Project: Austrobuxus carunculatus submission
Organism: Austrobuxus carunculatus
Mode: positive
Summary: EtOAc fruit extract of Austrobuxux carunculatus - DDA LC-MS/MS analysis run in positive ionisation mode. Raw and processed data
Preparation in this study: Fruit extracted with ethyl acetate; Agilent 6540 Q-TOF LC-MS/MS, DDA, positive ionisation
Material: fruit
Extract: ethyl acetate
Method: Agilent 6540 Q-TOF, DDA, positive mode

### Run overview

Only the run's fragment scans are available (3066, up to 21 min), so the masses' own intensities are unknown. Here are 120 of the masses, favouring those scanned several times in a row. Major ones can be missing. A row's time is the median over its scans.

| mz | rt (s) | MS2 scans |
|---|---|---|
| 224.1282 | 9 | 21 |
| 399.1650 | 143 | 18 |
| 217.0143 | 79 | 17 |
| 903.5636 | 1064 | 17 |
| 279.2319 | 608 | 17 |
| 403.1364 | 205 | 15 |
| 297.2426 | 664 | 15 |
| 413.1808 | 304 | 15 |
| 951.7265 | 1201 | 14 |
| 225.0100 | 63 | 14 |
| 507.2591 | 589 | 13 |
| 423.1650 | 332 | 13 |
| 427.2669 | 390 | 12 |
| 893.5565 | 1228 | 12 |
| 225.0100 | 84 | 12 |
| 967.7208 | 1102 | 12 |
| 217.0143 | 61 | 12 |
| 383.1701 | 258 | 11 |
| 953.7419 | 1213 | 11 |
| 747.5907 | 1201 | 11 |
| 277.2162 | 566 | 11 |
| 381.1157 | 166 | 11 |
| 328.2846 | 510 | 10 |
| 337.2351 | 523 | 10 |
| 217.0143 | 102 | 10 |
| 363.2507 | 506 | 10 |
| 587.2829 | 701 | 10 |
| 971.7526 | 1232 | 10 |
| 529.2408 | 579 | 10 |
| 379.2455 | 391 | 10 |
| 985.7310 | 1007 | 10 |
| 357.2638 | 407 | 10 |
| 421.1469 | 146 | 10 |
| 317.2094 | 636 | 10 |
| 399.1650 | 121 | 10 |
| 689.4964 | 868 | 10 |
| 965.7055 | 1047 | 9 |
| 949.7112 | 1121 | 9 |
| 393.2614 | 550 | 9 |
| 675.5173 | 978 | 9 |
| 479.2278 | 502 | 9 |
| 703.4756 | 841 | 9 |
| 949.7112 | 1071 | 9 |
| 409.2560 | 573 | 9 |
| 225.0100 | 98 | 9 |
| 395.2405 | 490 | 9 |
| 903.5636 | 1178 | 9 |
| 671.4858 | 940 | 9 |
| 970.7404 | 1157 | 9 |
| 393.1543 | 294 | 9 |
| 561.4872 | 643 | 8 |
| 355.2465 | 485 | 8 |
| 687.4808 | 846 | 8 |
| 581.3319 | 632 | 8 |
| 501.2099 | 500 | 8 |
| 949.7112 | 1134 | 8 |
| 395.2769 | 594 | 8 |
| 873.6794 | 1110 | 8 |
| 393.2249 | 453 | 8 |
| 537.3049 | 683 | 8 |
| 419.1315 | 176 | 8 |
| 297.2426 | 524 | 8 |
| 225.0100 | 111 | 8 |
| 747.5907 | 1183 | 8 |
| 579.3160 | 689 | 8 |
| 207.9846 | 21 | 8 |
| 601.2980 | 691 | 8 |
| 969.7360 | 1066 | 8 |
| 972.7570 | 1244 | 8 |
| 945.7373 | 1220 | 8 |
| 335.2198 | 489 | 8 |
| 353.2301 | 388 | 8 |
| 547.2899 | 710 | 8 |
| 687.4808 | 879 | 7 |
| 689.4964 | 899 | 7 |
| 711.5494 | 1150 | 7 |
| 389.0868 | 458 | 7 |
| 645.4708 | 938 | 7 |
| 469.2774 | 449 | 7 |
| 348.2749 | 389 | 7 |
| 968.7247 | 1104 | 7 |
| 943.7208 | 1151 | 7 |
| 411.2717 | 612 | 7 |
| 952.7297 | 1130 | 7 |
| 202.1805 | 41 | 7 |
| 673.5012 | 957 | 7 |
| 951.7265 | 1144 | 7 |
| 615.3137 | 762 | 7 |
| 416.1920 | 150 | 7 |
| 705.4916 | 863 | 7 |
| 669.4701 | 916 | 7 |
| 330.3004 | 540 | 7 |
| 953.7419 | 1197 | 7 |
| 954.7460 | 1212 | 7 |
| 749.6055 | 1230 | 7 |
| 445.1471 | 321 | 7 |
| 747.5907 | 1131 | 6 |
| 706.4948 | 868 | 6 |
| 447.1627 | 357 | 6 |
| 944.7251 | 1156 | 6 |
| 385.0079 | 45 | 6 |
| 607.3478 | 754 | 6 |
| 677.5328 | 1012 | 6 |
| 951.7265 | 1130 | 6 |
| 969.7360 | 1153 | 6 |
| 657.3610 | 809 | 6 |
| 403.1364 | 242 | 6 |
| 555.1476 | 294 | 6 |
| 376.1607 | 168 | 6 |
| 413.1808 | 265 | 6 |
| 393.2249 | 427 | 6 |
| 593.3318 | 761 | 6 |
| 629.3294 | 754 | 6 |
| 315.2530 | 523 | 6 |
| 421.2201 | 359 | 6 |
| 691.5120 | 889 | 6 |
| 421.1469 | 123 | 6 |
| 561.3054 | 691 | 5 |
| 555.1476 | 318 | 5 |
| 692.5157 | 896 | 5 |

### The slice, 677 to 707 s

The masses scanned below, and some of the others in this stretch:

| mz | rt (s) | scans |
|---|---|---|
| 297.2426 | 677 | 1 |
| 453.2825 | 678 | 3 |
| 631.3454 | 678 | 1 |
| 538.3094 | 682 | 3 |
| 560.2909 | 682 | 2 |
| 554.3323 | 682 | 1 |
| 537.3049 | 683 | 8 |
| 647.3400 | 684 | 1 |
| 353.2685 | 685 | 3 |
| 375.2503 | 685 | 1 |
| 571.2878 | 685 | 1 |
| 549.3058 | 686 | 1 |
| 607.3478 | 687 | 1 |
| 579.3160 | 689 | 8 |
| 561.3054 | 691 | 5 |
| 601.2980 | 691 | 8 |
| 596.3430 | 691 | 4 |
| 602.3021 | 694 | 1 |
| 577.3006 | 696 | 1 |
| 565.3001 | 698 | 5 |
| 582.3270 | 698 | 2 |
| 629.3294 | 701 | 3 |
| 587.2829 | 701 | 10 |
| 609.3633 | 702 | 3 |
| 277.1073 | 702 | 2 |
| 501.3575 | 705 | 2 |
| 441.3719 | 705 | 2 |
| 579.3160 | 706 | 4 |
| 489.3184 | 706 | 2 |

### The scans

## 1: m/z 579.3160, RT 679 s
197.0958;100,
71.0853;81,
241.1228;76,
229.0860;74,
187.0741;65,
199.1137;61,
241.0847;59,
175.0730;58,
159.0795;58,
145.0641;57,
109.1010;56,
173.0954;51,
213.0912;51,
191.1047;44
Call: Ion formula probably C31H47O10+.
Fragment ions: m/z 71.0853 C5H11+; m/z 109.1010 C8H13+; m/z 145.0641 C10H9O+; m/z 159.0795 C11H11O+; m/z 173.0954 C12H13O+; m/z 197.0958 C14H13O+; m/z 213.0912 C14H13O2+; m/z 229.0860 C14H13O3+; m/z 241.0847 C15H13O3+; m/z 241.1228 C16H17O2+

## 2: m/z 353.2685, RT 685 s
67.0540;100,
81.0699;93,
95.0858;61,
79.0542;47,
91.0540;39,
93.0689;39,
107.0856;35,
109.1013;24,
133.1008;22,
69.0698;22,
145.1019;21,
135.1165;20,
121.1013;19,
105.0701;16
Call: Likely the lipid MG 18:3 (C21H36O4, [M+H]+).
Fragment ions: m/z 67.0540 C5H7+; m/z 69.0698 C5H9+; m/z 79.0542 C6H7+; m/z 81.0699 C6H9+; m/z 91.0540 C7H7+; m/z 93.0689 C7H9+; m/z 95.0858 C7H11+; m/z 105.0701 C8H9+; m/z 107.0856 C8H11+; m/z 109.1013 C8H13+; m/z 121.1013 C9H13+; m/z 133.1008 C10H13+; m/z 135.1165 C10H15+; m/z 145.1019 C11H13+

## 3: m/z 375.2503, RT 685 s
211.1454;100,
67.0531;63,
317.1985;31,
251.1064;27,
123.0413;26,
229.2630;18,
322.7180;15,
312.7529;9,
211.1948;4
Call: The ion is C21H36NaO4+. Another ion of the same compound would help confirm this.

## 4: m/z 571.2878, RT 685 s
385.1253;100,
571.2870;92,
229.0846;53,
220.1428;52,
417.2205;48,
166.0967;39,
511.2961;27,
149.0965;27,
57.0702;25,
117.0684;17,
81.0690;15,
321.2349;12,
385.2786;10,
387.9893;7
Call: Small ions: 166.0967 C8H12N3O+, 149.0965 C10H13O+, 57.0702 C4H9+. No confident formula. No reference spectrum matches.

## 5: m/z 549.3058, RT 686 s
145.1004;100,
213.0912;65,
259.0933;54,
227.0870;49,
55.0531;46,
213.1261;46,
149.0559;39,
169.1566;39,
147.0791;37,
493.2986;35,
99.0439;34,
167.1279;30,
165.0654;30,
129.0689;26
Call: Small ions: 145.1004 C11H13+, 99.0439 C5H7O2+. No confident formula. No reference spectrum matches.

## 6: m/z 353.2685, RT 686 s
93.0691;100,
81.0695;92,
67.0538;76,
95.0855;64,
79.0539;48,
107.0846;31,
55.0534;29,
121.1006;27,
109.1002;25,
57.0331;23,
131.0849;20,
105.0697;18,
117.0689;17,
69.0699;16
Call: Likely the lipid MG 18:3 (C21H36O4, [M+H]+).
Fragment ions: m/z 55.0534 C4H7+; m/z 57.0331 C3H5O+; m/z 67.0538 C5H7+; m/z 69.0699 C5H9+; m/z 79.0539 C6H7+; m/z 81.0695 C6H9+; m/z 93.0691 C7H9+; m/z 95.0855 C7H11+; m/z 105.0697 C8H9+; m/z 107.0846 C8H11+; m/z 109.1002 C8H13+; m/z 117.0689 C9H9+; m/z 121.1006 C9H13+; m/z 131.0849 C10H11+

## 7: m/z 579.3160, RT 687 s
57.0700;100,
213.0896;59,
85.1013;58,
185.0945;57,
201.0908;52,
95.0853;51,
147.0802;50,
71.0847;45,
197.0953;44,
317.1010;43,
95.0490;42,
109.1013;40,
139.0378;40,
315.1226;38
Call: Ion formula probably C31H47O10+.
Fragment ions: m/z 57.0700 C4H9+; m/z 71.0847 C5H11+; m/z 85.1013 C6H13+; m/z 95.0490 C6H7O+; m/z 95.0853 C7H11+; m/z 109.1013 C8H13+; m/z 147.0802 C10H11O+; m/z 197.0953 C14H13O+; m/z 201.0908 C13H13O2+; m/z 315.1226 C18H19O5+; m/z 317.1010 C17H17O6+

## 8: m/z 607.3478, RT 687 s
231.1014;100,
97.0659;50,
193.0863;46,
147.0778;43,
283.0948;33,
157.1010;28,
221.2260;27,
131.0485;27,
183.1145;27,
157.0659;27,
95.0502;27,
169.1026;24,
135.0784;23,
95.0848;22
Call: Ion formula probably C33H51O10+.
Fragment ions: m/z 95.0848 C7H11+; m/z 131.0485 C9H7O+; m/z 157.1010 C12H13+; m/z 193.0863 C11H13O3+; m/z 221.2260 C16H29+; m/z 231.1014 C14H15O3+

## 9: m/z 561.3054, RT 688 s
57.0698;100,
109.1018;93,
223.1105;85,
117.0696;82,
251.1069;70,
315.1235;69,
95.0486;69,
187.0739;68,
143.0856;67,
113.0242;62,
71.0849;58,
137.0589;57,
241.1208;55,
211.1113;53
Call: Ion formula probably C31H45O9+.
Fragment ions: m/z 57.0698 C4H9+; m/z 71.0849 C5H11+; m/z 95.0486 C6H7O+; m/z 109.1018 C8H13+; m/z 117.0696 C9H9+; m/z 137.0589 C8H9O2+; m/z 143.0856 C11H11+; m/z 211.1113 C15H15O+; m/z 251.1069 C17H15O2+; m/z 315.1235 C18H19O5+

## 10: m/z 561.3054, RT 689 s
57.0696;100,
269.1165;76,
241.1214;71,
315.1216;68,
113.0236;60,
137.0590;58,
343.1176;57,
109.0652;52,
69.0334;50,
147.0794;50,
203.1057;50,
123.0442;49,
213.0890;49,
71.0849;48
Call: Ion formula probably C31H45O9+.
Fragment ions: m/z 57.0696 C4H9+; m/z 69.0334 C4H5O+; m/z 71.0849 C5H11+; m/z 109.0652 C7H9O+; m/z 113.0236 C5H5O3+; m/z 123.0442 C7H7O2+; m/z 137.0590 C8H9O2+; m/z 147.0794 C10H11O+; m/z 203.1057 C13H15O2+; m/z 241.1214 C16H17O2+; m/z 269.1165 C17H17O3+; m/z 315.1216 C18H19O5+; m/z 343.1176 C19H19O6+

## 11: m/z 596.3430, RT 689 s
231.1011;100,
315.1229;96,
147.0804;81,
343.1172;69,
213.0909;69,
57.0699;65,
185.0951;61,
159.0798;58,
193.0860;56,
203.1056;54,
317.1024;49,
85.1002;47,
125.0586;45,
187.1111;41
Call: Likely formula C31H46O10 ([M+NH4]+, ion C31H50NO10+).
Fragment ions: m/z 57.0699 C4H9+; m/z 85.1002 C6H13+; m/z 125.0586 C7H9O2+; m/z 147.0804 C10H11O+; m/z 159.0798 C11H11O+; m/z 185.0951 C13H13O+; m/z 187.1111 C13H15O+; m/z 193.0860 C11H13O3+; m/z 203.1056 C13H15O2+; m/z 213.0909 C14H13O2+; m/z 231.1011 C14H15O3+; m/z 315.1229 C18H19O5+; m/z 317.1024 C17H17O6+

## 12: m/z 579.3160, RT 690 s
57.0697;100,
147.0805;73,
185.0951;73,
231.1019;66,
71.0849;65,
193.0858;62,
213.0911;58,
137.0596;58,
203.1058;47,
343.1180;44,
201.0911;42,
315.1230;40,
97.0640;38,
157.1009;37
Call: Elutes with scan 11, and together they fit one molecule, C31H46O10, as [M+NH4]+ there and [M+H]+ here. That would make the ion C31H47O10+.
Fragment ions: m/z 57.0697 C4H9+; m/z 71.0849 C5H11+; m/z 97.0640 C6H9O+; m/z 137.0596 C8H9O2+; m/z 147.0805 C10H11O+; m/z 157.1009 C12H13+; m/z 185.0951 C13H13O+; m/z 193.0858 C11H13O3+; m/z 201.0911 C13H13O2+; m/z 203.1058 C13H15O2+; m/z 213.0911 C14H13O2+; m/z 231.1019 C14H15O3+; m/z 315.1230 C18H19O5+

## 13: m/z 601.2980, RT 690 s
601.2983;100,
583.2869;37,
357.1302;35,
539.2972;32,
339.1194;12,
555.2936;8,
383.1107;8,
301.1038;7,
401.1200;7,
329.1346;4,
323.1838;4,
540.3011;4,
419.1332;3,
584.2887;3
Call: Appears at about the same time as scan 11, and the two masses fit one molecule, C31H46O10, as [M+NH4]+ there and [M+Na]+ here. That would make the ion C31H46NaO10+.
Fragment ions: m/z 301.1038 C15H18NaO5+; m/z 329.1346 C17H22NaO5+; m/z 339.1194 C18H20NaO5+; m/z 357.1302 C18H22NaO6+; m/z 383.1107 C19H20NaO7+; m/z 401.1200 C19H22NaO8+; m/z 419.1332 C21H23O9+; m/z 539.2972 C30H44NaO7+ (loss of CH2O3); m/z 555.2936 C30H44NaO8+ (loss of CH2O2); m/z 583.2869 C31H44NaO9+ (loss of H2O); m/z 601.2983 C31H46NaO10+ precursor

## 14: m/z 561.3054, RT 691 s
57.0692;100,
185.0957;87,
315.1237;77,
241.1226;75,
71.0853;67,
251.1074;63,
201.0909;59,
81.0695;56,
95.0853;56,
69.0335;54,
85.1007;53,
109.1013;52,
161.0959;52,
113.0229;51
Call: Ion formula probably C31H45O9+.
Fragment ions: m/z 57.0692 C4H9+; m/z 69.0335 C4H5O+; m/z 71.0853 C5H11+; m/z 81.0695 C6H9+; m/z 85.1007 C6H13+; m/z 95.0853 C7H11+; m/z 109.1013 C8H13+; m/z 113.0229 C5H5O3+; m/z 161.0959 C11H13O+; m/z 185.0957 C13H13O+; m/z 201.0909 C13H13O2+; m/z 241.1226 C16H17O2+

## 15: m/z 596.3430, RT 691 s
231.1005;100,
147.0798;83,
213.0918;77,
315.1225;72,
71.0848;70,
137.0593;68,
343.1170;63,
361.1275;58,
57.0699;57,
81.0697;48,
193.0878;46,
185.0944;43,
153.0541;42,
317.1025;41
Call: Ion formula probably C31H50NO10+.
Fragment ions: m/z 57.0699 C4H9+; m/z 71.0848 C5H11+; m/z 81.0697 C6H9+; m/z 137.0593 C8H9O2+; m/z 147.0798 C10H11O+; m/z 153.0541 C8H9O3+; m/z 193.0878 C14H11N+•; m/z 231.1005 C14H15O3+; m/z 315.1225 C18H19O5+; m/z 317.1025 C17H17O6+

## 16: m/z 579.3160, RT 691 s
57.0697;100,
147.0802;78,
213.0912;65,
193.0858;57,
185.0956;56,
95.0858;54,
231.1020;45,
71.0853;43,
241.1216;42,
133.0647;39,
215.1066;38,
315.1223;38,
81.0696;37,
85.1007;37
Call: Appears at about the same time as scan 11, and together they fit one molecule, C31H46O10, as [M+NH4]+ there and [M+H]+ here. The ion is then C31H47O10+.
Fragment ions: m/z 57.0697 C4H9+; m/z 71.0853 C5H11+; m/z 81.0696 C6H9+; m/z 85.1007 C6H13+; m/z 95.0858 C7H11+; m/z 133.0647 C9H9O+; m/z 147.0802 C10H11O+; m/z 185.0956 C13H13O+; m/z 193.0858 C11H13O3+; m/z 213.0912 C14H13O2+; m/z 215.1066 C14H15O2+; m/z 231.1020 C14H15O3+; m/z 241.1216 C16H17O2+; m/z 315.1223 C18H19O5+

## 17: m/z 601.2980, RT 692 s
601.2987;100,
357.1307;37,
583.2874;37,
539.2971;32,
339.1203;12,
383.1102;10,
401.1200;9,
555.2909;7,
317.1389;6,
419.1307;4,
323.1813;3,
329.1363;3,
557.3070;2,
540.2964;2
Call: Appears at about the same time as scan 11, and the two masses fit one molecule, C31H46O10, as [M+NH4]+ there and [M+Na]+ here. That would make the ion C31H46NaO10+.
Fragment ions: m/z 317.1389 C18H21O5+; m/z 323.1813 C16H28NaO5+; m/z 329.1363 C17H22NaO5+; m/z 339.1203 C18H20NaO5+; m/z 357.1307 C18H22NaO6+; m/z 383.1102 C19H20NaO7+; m/z 401.1200 C19H22NaO8+; m/z 419.1307 C19H24NaO9+ (loss of C12H22O); m/z 539.2971 C30H44NaO7+ (loss of CH2O3); m/z 555.2909 C30H44NaO8+ (loss of CH2O2); m/z 557.3070 C30H46NaO8+ (loss of CO2); m/z 583.2874 C31H44NaO9+ (loss of H2O); m/z 601.2987 C31H46NaO10+ precursor

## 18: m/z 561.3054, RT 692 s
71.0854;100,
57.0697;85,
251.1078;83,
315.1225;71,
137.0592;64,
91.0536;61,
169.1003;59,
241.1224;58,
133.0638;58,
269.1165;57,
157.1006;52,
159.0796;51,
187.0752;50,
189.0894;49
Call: Ion formula probably C31H45O9+.
Fragment ions: m/z 57.0697 C4H9+; m/z 71.0854 C5H11+; m/z 91.0536 C7H7+; m/z 133.0638 C9H9O+; m/z 137.0592 C8H9O2+; m/z 157.1006 C12H13+; m/z 159.0796 C11H11O+; m/z 169.1003 C13H13+; m/z 187.0752 C12H11O2+; m/z 241.1224 C16H17O2+; m/z 269.1165 C17H17O3+; m/z 315.1225 C18H19O5+

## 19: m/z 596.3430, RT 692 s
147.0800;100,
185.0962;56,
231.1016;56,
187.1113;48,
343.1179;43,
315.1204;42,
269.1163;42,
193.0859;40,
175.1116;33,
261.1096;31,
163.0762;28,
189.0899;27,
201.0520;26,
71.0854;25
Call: Ion formula probably C31H50NO10+.
Fragment ions: m/z 71.0854 C5H11+; m/z 147.0800 C10H11O+; m/z 175.1116 C12H15O+; m/z 185.0962 C13H13O+; m/z 187.1113 C13H15O+; m/z 189.0899 C12H13O2+; m/z 193.0859 C11H13O3+; m/z 231.1016 C14H15O3+; m/z 269.1163 C17H17O3+

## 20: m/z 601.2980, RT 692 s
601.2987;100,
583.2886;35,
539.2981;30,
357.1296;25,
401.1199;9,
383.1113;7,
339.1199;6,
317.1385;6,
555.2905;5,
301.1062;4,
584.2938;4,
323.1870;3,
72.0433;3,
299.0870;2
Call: Comes out with scan 11, and together they fit one molecule, C31H46O10, as [M+NH4]+ there and [M+Na]+ here. The ion is then C31H46NaO10+.
Fragment ions: m/z 301.1062 C17H17O5+; m/z 317.1385 C18H21O5+; m/z 339.1199 C18H20NaO5+; m/z 357.1296 C18H22NaO6+; m/z 401.1199 C19H22NaO8+; m/z 539.2981 C30H44NaO7+ (loss of CH2O3); m/z 555.2905 C30H44NaO8+ (loss of CH2O2); m/z 583.2886 C31H44NaO9+ (loss of H2O); m/z 601.2987 C31H46NaO10+ precursor

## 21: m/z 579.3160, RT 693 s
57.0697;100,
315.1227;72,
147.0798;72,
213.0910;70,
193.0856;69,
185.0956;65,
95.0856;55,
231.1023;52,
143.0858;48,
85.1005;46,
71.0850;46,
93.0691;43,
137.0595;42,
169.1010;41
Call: Appears at about the same time as scan 11, and the two masses fit one molecule, C31H46O10, as [M+NH4]+ there and [M+H]+ here. So this ion is probably C31H47O10+.
Fragment ions: m/z 57.0697 C4H9+; m/z 71.0850 C5H11+; m/z 85.1005 C6H13+; m/z 93.0691 C7H9+; m/z 95.0856 C7H11+; m/z 137.0595 C8H9O2+; m/z 143.0858 C11H11+; m/z 147.0798 C10H11O+; m/z 169.1010 C13H13+; m/z 185.0956 C13H13O+; m/z 193.0856 C11H13O3+; m/z 213.0910 C14H13O2+; m/z 231.1023 C14H15O3+; m/z 315.1227 C18H19O5+

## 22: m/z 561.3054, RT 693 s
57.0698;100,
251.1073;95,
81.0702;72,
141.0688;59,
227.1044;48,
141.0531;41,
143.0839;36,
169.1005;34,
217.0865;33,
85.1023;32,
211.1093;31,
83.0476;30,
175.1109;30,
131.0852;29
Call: Ion formula probably C31H45O9+. A better scan would help confirm this.
Fragment ions: m/z 57.0698 C4H9+; m/z 81.0702 C6H9+; m/z 131.0852 C10H11+; m/z 141.0688 C11H9+; m/z 169.1005 C13H13+; m/z 175.1109 C12H15O+; m/z 217.0865 C13H13O3+; m/z 251.1073 C17H15O2+

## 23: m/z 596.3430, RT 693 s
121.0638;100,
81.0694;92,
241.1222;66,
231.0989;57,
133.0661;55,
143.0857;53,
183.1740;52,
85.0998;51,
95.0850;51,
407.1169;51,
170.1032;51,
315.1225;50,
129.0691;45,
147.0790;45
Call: The ion is C31H50NO10+. A better scan would help confirm this.
Fragment ions: m/z 81.0694 C6H9+; m/z 95.0850 C7H11+; m/z 121.0638 C8H9O+; m/z 129.0691 C10H9+; m/z 143.0857 C11H11+; m/z 183.1740 C12H23O+; m/z 241.1222 C16H17O2+; m/z 315.1225 C18H19O5+

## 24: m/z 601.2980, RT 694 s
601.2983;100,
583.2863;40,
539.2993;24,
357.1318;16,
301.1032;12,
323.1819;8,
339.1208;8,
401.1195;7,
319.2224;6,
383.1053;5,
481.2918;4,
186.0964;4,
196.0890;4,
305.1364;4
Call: Comes out with scan 11, and together they fit one molecule, C31H46O10, as [M+NH4]+ there and [M+Na]+ here. The ion is then C31H46NaO10+.
Fragment ions: m/z 196.0890 C14H12O+•; m/z 301.1032 C15H18NaO5+; m/z 305.1364 C15H22NaO5+; m/z 323.1819 C16H28NaO5+; m/z 339.1208 C18H20NaO5+; m/z 401.1195 C19H22NaO8+; m/z 481.2918 C28H42NaO5+ (loss of C3H4O5); m/z 539.2993 C30H44NaO7+ (loss of CH2O3); m/z 583.2863 C31H44NaO9+ (loss of H2O); m/z 601.2983 C31H46NaO10+ precursor

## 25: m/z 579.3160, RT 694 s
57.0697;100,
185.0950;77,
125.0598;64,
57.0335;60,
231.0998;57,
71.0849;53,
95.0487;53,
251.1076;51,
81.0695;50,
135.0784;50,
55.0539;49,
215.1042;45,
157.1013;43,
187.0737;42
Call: Comes out with scan 11, and the two masses fit one molecule, C31H46O10, as [M+NH4]+ there and [M+H]+ here. That would make the ion C31H47O10+.
Fragment ions: m/z 55.0539 C4H7+; m/z 57.0335 C3H5O+; m/z 57.0697 C4H9+; m/z 71.0849 C5H11+; m/z 81.0695 C6H9+; m/z 95.0487 C6H7O+; m/z 125.0598 C7H9O2+; m/z 157.1013 C12H13+; m/z 185.0950 C13H13O+

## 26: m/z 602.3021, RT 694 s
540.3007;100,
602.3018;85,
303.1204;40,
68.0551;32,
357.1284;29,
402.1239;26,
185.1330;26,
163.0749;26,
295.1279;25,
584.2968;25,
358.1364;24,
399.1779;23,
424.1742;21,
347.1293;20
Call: The ion is C31H46NaO10+. What was isolated is the M+1 isotope of that ion.

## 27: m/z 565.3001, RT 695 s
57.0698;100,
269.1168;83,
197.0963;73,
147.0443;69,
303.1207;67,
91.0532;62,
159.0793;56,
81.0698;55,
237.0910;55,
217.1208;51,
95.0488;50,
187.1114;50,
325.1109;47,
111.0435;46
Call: Ion formula probably C30H45O10+.
Fragment ions: m/z 57.0698 C4H9+; m/z 81.0698 C6H9+; m/z 91.0532 C7H7+; m/z 95.0488 C6H7O+; m/z 111.0435 C6H7O2+; m/z 147.0443 C9H7O2+; m/z 159.0793 C11H11O+; m/z 187.1114 C13H15O+; m/z 197.0963 C14H13O+; m/z 237.0910 C16H13O2+; m/z 269.1168 C17H17O3+

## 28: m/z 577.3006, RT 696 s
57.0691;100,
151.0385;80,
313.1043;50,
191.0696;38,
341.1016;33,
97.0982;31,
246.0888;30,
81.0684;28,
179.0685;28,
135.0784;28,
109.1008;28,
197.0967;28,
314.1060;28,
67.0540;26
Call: Ion formula probably C31H45O10+.
Fragment ions: m/z 57.0691 C4H9+; m/z 67.0540 C5H7+; m/z 109.1008 C8H13+; m/z 151.0385 C8H7O3+; m/z 191.0696 C11H11O3+; m/z 197.0967 C14H13O+; m/z 246.0888 C14H14O4+•

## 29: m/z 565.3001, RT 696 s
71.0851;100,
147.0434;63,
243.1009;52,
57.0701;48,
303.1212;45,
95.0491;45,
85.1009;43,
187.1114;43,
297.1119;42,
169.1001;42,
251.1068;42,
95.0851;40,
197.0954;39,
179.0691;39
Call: The ion is C30H45O10+.
Fragment ions: m/z 57.0701 C4H9+; m/z 71.0851 C5H11+; m/z 85.1009 C6H13+; m/z 95.0491 C6H7O+; m/z 95.0851 C7H11+; m/z 147.0434 C9H7O2+; m/z 169.1001 C13H13+; m/z 179.0691 C10H11O3+; m/z 187.1114 C13H15O+; m/z 197.0954 C14H13O+; m/z 243.1009 C15H15O3+; m/z 251.1068 C17H15O2+; m/z 297.1119 C18H17O4+; m/z 303.1212 C17H19O5+

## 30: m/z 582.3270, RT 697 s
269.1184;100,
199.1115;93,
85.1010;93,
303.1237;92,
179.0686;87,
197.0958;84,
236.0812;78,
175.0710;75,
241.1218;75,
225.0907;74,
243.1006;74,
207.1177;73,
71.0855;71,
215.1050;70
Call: Ion formula probably C30H48NO10+. Another ion of the same compound would help confirm this.
Fragment ions: m/z 71.0855 C5H11+; m/z 85.1010 C6H13+; m/z 197.0958 C14H13O+; m/z 199.1115 C14H15O+; m/z 225.0907 C15H13O2+; m/z 241.1218 C16H17O2+; m/z 243.1006 C15H15O3+

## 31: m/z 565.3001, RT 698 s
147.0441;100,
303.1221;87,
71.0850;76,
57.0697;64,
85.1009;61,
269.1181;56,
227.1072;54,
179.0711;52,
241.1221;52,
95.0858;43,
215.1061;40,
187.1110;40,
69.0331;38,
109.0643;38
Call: The ion is C30H45O10+.
Fragment ions: m/z 57.0697 C4H9+; m/z 69.0331 C4H5O+; m/z 71.0850 C5H11+; m/z 85.1009 C6H13+; m/z 95.0858 C7H11+; m/z 109.0643 C7H9O+; m/z 147.0441 C9H7O2+; m/z 187.1110 C13H15O+; m/z 215.1061 C14H15O2+; m/z 227.1072 C15H15O2+; m/z 241.1221 C16H17O2+; m/z 303.1221 C17H19O5+

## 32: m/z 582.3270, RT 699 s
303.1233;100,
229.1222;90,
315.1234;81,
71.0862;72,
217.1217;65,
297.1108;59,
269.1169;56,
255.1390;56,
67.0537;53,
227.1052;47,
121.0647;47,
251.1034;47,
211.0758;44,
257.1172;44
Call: Ion formula probably C30H48NO10+.
Fragment ions: m/z 67.0537 C5H7+; m/z 71.0862 C5H11+; m/z 121.0647 C8H9O+; m/z 211.0758 C14H11O2+; m/z 217.1217 C14H17O2+; m/z 229.1222 C15H17O2+; m/z 257.1172 C16H17O3+; m/z 269.1169 C17H17O3+; m/z 297.1108 C18H17O4+; m/z 303.1233 C17H19O5+; m/z 315.1234 C18H19O5+

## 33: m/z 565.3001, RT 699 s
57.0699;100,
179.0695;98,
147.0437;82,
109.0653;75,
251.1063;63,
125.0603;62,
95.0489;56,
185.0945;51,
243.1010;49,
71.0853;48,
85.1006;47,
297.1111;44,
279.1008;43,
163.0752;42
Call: Ion formula probably C30H45O10+.
Fragment ions: m/z 57.0699 C4H9+; m/z 71.0853 C5H11+; m/z 85.1006 C6H13+; m/z 95.0489 C6H7O+; m/z 109.0653 C7H9O+; m/z 125.0603 C7H9O2+; m/z 147.0437 C9H7O2+; m/z 163.0752 C10H11O2+; m/z 179.0695 C10H11O3+; m/z 243.1010 C15H15O3+; m/z 251.1063 C17H15O2+; m/z 279.1008 C18H15O3+; m/z 297.1111 C18H17O4+

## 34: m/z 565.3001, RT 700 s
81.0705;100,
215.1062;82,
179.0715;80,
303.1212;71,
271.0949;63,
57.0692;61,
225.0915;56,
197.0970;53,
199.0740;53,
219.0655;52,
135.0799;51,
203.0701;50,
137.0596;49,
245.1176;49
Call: Ion formula probably C30H45O10+.
Fragment ions: m/z 57.0692 C4H9+; m/z 81.0705 C6H9+; m/z 135.0799 C9H11O+; m/z 137.0596 C8H9O2+; m/z 203.0701 C12H11O3+; m/z 215.1062 C14H15O2+; m/z 219.0655 C12H11O4+; m/z 225.0915 C15H13O2+; m/z 245.1176 C15H17O3+; m/z 303.1212 C17H19O5+

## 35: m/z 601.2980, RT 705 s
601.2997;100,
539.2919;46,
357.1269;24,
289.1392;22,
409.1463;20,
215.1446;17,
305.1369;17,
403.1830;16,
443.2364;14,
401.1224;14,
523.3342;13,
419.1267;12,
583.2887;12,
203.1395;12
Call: This mass peaks at the same time as that of scan 11, and the two masses fit one molecule, C31H46O10, as [M+NH4]+ there and [M+Na]+ here. The ion is then C31H46NaO10+.

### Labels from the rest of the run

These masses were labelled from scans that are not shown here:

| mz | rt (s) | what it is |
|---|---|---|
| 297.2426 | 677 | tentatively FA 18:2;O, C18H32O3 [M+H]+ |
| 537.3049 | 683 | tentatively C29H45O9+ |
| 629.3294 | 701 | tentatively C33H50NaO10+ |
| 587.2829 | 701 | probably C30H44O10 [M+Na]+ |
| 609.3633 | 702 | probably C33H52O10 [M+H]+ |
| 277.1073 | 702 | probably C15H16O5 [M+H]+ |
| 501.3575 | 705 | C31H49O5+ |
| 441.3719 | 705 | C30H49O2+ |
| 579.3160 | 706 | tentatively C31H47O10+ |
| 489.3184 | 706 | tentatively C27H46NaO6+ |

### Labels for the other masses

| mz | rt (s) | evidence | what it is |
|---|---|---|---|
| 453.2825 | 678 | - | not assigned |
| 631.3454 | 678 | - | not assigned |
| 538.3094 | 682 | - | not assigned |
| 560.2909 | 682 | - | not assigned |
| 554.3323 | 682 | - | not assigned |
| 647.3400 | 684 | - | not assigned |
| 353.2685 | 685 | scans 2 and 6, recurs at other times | likely MG 18:3, C21H36O4 [M+H]+ (perhaps background, or a peak's tail) |
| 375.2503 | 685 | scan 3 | probably C21H36NaO4+ |
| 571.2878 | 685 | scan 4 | not assigned |
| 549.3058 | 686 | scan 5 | not assigned |
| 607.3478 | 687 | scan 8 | tentatively C33H51O10+ |
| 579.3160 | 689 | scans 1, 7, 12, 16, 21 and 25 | probably C31H46O10 [M+H]+ |
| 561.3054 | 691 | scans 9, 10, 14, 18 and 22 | tentatively C31H45O9+ |
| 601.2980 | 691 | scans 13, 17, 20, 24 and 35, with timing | probably [M+Na]+ of the molecule that gives 579.3160 (C31H46O10) |
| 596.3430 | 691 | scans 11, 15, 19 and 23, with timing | probably [M+NH4]+ of the molecule that gives 579.3160 (C31H46O10) |
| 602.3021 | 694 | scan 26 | perhaps an isotope peak of C31H46NaO10+ |
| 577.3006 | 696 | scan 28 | tentatively C31H45O10+ |
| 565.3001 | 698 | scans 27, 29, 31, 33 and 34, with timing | probably [M+H]+ of the molecule that gives 587.2829 (C30H44O10) |
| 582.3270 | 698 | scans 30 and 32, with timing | probably [M+NH4]+ of the molecule that gives 587.2829 (C30H44O10) |

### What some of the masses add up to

- At 689 s, 3 masses probably come from one molecule, C31H46O10: 579.3160 [M+H]+, 601.2980 [M+Na]+ and 596.3430 [M+NH4]+.
- At 701 s, 3 masses probably come from one molecule, C30H44O10: 587.2829 [M+Na]+, 565.3001 [M+H]+ and 582.3270 [M+NH4]+.